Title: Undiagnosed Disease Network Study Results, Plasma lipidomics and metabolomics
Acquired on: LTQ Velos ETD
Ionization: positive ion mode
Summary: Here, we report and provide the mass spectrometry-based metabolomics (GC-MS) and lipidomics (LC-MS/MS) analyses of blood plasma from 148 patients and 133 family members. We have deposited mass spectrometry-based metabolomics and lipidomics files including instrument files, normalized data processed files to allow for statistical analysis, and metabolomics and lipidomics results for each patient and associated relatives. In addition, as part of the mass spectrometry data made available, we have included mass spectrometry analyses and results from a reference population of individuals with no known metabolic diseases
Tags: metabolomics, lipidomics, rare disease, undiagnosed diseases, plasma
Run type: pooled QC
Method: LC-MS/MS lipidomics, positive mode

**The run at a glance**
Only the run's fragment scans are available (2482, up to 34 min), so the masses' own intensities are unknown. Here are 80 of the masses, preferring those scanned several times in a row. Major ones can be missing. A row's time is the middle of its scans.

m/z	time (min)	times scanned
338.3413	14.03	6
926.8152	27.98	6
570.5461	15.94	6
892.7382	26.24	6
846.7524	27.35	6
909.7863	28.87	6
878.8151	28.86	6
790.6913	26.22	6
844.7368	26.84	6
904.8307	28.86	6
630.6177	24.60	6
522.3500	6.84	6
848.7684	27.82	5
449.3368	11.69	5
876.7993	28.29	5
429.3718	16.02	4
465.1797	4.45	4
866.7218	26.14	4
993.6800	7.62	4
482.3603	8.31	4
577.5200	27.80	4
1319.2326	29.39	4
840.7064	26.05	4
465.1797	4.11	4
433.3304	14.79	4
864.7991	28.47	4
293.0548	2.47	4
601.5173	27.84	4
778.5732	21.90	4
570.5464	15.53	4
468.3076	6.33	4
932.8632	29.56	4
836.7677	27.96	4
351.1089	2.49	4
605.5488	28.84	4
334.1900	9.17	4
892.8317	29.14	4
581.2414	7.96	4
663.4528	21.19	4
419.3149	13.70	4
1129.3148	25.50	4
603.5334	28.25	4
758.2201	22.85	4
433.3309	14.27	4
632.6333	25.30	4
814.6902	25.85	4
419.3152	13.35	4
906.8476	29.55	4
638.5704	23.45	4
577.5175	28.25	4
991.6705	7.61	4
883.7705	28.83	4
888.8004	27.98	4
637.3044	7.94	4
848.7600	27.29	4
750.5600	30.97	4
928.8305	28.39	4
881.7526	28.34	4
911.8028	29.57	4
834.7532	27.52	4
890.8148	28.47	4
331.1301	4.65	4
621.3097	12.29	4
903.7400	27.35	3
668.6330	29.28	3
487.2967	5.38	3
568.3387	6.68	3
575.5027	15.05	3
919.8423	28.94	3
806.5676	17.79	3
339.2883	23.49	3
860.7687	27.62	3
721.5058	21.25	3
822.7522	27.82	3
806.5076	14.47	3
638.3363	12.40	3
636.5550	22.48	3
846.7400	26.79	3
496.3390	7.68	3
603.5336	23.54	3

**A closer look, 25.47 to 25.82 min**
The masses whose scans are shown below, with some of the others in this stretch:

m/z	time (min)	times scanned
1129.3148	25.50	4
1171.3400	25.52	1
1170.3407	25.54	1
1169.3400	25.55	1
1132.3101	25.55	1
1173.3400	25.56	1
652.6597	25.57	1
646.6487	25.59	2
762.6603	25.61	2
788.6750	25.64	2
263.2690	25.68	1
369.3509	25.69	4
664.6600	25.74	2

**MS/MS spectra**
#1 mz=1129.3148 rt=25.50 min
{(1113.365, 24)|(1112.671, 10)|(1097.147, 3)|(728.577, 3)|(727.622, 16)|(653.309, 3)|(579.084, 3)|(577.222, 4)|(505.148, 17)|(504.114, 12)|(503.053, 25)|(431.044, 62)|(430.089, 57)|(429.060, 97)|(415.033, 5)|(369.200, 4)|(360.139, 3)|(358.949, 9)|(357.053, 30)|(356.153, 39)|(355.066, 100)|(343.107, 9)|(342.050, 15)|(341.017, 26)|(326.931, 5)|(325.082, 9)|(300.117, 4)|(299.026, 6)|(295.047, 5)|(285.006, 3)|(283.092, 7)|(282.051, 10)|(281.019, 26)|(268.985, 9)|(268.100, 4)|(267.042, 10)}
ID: Likely siloxane background ion. A better scan would help confirm this.

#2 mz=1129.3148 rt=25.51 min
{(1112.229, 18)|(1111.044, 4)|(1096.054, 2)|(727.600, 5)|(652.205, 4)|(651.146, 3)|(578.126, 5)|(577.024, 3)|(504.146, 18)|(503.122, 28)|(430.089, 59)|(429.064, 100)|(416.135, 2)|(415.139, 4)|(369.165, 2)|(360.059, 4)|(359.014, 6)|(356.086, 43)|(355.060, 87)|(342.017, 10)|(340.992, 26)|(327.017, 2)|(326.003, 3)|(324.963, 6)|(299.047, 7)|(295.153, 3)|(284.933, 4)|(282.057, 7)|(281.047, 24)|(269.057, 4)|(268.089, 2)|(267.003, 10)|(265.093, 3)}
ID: Likely siloxane background ion. A better scan would help confirm this.

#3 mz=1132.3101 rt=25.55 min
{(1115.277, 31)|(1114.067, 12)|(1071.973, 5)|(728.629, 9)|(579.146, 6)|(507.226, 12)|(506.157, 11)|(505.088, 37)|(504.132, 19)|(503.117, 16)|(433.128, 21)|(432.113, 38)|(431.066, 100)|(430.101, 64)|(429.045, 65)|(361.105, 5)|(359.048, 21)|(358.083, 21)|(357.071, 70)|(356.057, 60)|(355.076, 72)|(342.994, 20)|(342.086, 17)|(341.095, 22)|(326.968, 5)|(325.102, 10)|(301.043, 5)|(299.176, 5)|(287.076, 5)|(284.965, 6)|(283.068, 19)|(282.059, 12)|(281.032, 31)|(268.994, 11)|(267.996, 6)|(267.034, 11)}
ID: Likely siloxane background ion. A better scan would help confirm this.

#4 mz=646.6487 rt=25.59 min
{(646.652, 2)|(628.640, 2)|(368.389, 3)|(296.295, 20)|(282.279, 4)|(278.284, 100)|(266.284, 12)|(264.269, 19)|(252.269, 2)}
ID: Ion formula C43H84NO2+; adduct and structure open. Class: Sphingolipids.
Peak assignments: 264.269 C18H34N+; 266.284 C18H36N+; 278.284 C19H36N+; 296.295 C19H38NO+; 646.652 C43H84NO2+ (precursor)

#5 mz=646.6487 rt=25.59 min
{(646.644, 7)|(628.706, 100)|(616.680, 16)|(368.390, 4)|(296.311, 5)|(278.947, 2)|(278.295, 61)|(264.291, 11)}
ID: Ion formula C43H84NO2+; adduct and structure open. A better scan would help confirm this. Some main peaks are unassigned, so the spectrum may be mixed.

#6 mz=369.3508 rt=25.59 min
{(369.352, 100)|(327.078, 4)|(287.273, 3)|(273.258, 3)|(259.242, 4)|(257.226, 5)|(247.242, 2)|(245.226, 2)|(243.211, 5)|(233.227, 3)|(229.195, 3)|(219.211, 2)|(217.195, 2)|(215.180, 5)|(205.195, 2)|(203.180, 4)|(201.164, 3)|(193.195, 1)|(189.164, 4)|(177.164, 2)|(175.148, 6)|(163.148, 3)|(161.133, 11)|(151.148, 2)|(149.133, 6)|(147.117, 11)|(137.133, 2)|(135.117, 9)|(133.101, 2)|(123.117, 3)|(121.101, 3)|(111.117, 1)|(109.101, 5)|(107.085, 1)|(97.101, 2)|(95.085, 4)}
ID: Ion formula C27H45+; adduct and structure open. Class: Steroids and steroid derivatives.
Peak assignments: 95.085 C7H11+; 97.101 C7H13+; 107.085 C8H11+; 109.101 C8H13+; 111.117 C8H15+; 121.101 C9H13+; 123.117 C9H15+; 133.101 C10H13+; 135.117 C10H15+; 137.133 C10H17+; 147.117 C11H15+; 149.133 C11H17+; 151.148 C11H19+; 161.133 C12H17+; 163.148 C12H19+; 175.148 C13H19+; 177.164 C13H21+; 189.164 C14H21+; 193.195 C14H25+; 201.164 C15H21+; 203.180 C15H23+; 205.195 C15H25+; 215.180 C16H23+; 217.195 C16H25+; 219.211 C16H27+; 229.195 C17H25+; 233.227 C17H29+; 243.211 C18H27+; 245.226 C18H29+; 247.242 C18H31+; 257.226 C19H29+; 259.242 C19H31+; 273.258 C20H33+; 287.273 C21H35+; 369.352 C27H45+ (precursor)

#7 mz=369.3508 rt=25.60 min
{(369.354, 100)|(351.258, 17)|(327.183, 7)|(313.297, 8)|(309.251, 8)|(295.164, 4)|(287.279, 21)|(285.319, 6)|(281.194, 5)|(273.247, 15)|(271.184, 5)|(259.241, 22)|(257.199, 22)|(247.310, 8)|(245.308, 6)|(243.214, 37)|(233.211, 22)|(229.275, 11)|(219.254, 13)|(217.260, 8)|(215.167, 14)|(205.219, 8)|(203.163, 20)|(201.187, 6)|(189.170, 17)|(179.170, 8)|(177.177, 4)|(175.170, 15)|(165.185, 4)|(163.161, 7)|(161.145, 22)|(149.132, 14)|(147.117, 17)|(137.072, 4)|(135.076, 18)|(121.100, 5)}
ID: Ion formula C27H45+; adduct and structure open. A better scan would help confirm this.

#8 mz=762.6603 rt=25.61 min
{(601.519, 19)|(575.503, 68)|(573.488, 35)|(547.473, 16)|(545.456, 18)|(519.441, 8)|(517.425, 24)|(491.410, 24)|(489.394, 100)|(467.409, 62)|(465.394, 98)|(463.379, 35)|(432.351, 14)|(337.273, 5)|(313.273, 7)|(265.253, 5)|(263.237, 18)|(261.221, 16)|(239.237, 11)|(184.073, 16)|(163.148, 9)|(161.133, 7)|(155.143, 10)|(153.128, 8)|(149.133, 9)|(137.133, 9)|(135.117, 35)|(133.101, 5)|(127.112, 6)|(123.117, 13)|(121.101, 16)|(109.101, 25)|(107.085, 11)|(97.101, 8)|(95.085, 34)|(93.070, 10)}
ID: triacylglycerol; TG 44:3; C47H84O6; [M+NH4]+.
Peak assignments: 93.070 C7H9+; 95.085 C7H11+; 97.101 C7H13+; 107.085 C8H11+; 109.101 C8H13+; 121.101 C9H13+; 123.117 C9H15+; 127.112 C8H15O+; 133.101 C10H13+; 135.117 C10H15+; 137.133 C10H17+; 149.133 C11H17+; 153.128 C10H17O+; 155.143 C10H19O+; 161.133 C12H17+; 163.148 C12H19+; 239.237 C16H31O+; 261.221 C18H29O+; 263.237 C18H31O+; 265.253 C18H33O+; 313.273 C19H37O3+; 337.273 C21H37O3+; 463.379 C29H51O4+; 465.394 C29H53O4+; 467.409 C29H55O4+; 489.394 C31H53O4+; 491.410 C31H55O4+; 517.425 C33H57O4+; 519.441 C33H59O4+; 545.456 C35H61O4+; 547.473 C35H63O4+; 573.488 C37H65O4+; 575.503 C37H67O4+; 601.519 C39H69O4+

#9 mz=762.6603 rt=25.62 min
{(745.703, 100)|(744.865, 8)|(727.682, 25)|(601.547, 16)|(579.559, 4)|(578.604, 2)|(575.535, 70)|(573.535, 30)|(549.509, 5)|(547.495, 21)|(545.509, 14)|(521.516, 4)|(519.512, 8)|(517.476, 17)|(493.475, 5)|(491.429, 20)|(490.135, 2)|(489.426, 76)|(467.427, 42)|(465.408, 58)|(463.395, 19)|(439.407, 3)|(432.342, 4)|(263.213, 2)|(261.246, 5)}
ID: Ion formula C47H88NO6+; adduct and structure open. A better scan would help confirm this.

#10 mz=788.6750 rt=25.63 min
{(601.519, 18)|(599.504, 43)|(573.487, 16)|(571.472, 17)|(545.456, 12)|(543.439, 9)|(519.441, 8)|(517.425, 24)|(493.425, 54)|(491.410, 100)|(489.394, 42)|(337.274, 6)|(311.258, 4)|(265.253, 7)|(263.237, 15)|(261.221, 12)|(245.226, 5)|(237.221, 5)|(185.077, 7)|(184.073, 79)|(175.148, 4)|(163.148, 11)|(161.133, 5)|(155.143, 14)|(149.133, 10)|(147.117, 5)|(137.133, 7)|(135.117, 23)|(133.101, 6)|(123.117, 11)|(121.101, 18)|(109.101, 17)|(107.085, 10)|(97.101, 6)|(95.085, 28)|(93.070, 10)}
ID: Level 3: TG 46:4 | C49H86O6 | [M+NH4]+.
Peak assignments: 93.070 C7H9+; 95.085 C7H11+; 97.101 C7H13+; 107.085 C8H11+; 109.101 C8H13+; 121.101 C9H13+; 123.117 C9H15+; 133.101 C10H13+; 135.117 C10H15+; 137.133 C10H17+; 147.117 C11H15+; 149.133 C11H17+; 155.143 C10H19O+; 161.133 C12H17+; 163.148 C12H19+; 175.148 C13H19+; 237.221 C16H29O+; 245.226 C18H29+; 261.221 C18H29O+; 263.237 C18H31O+; 265.253 C18H33O+; 311.258 C19H35O3+; 337.274 C21H37O3+; 489.394 C31H53O4+; 491.410 C31H55O4+; 493.425 C31H57O4+; 517.425 C33H57O4+; 519.441 C33H59O4+; 543.439 C35H59O4+; 545.456 C35H61O4+; 571.472 C37H63O4+; 573.487 C37H65O4+; 599.504 C39H67O4+; 601.519 C39H69O4+

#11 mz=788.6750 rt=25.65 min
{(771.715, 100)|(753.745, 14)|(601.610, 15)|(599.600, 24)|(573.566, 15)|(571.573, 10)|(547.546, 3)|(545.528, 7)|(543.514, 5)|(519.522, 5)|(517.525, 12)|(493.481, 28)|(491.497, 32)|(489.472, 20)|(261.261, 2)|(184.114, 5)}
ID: Ion formula C49H90NO6+; adduct and structure open. A better scan would help confirm this. Some main peaks are unassigned, so the spectrum may be mixed.

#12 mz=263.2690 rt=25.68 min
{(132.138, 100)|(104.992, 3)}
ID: Ion formula probably C14H35N2O2+.
Peak assignments: 132.138 C7H18NO+

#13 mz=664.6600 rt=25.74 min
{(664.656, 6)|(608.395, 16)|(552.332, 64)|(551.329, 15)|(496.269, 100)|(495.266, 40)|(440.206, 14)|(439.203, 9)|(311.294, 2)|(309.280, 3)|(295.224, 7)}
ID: Ion formula probably C43H86NO3+. Some main peaks are unassigned, so the spectrum may be mixed.

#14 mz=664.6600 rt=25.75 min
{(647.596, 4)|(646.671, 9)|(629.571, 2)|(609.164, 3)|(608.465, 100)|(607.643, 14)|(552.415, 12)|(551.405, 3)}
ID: Ion formula probably C43H86NO3+. A better scan would help confirm this. Some main peaks are unassigned, so the spectrum may be mixed.

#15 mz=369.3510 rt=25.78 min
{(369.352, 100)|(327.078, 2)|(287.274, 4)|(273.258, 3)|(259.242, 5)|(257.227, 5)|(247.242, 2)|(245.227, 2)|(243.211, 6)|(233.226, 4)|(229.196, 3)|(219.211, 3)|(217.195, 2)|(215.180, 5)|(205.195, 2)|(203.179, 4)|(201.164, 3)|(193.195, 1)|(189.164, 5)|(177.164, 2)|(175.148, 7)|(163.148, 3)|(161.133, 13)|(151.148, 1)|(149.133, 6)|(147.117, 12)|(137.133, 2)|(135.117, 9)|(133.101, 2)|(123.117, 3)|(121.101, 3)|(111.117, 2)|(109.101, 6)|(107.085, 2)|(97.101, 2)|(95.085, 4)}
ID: Ion formula C27H45+; adduct and structure open. Class: Steroids and steroid derivatives.
Peak assignments: 95.085 C7H11+; 97.101 C7H13+; 107.085 C8H11+; 109.101 C8H13+; 111.117 C8H15+; 121.101 C9H13+; 123.117 C9H15+; 133.101 C10H13+; 135.117 C10H15+; 137.133 C10H17+; 147.117 C11H15+; 149.133 C11H17+; 151.148 C11H19+; 161.133 C12H17+; 163.148 C12H19+; 175.148 C13H19+; 177.164 C13H21+; 189.164 C14H21+; 193.195 C14H25+; 201.164 C15H21+; 203.179 C15H23+; 205.195 C15H25+; 215.180 C16H23+; 217.195 C16H25+; 219.211 C16H27+; 229.196 C17H25+; 233.226 C17H29+; 243.211 C18H27+; 245.227 C18H29+; 247.242 C18H31+; 257.227 C19H29+; 259.242 C19H31+; 273.258 C20H33+; 287.274 C21H35+; 369.352 C27H45+ (precursor)

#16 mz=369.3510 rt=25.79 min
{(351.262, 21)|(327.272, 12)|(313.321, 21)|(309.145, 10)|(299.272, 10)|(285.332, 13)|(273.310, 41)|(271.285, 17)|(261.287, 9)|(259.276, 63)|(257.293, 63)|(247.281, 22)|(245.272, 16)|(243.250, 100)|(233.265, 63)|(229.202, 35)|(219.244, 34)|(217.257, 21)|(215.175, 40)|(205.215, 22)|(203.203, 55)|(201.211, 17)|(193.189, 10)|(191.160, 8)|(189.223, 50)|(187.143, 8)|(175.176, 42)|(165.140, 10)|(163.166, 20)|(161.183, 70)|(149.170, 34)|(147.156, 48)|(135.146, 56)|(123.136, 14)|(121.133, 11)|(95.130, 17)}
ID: Ion formula C27H45+; adduct and structure open. A better scan would help confirm this. Some main peaks are unassigned, so the spectrum may be mixed.

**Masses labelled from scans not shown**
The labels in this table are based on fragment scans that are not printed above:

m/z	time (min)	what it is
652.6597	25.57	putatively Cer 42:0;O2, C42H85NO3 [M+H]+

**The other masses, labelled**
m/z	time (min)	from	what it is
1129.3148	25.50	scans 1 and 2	probably a siloxane background ion
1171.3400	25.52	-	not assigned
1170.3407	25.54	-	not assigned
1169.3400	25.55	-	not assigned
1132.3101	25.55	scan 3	probably a siloxane background ion
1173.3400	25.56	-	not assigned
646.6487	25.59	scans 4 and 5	C43H84NO2+
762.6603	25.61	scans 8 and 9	TG 44:3, C47H84O6 [M+NH4]+
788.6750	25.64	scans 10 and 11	TG 46:4, C49H86O6 [M+NH4]+
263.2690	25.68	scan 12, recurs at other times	tentatively C14H35N2O2+ (perhaps background, or a peak's tail)
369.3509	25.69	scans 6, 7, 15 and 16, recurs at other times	C27H45+ (perhaps background, or a peak's tail)
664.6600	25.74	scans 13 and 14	tentatively C43H86NO3+ (the spectrum may be mixed)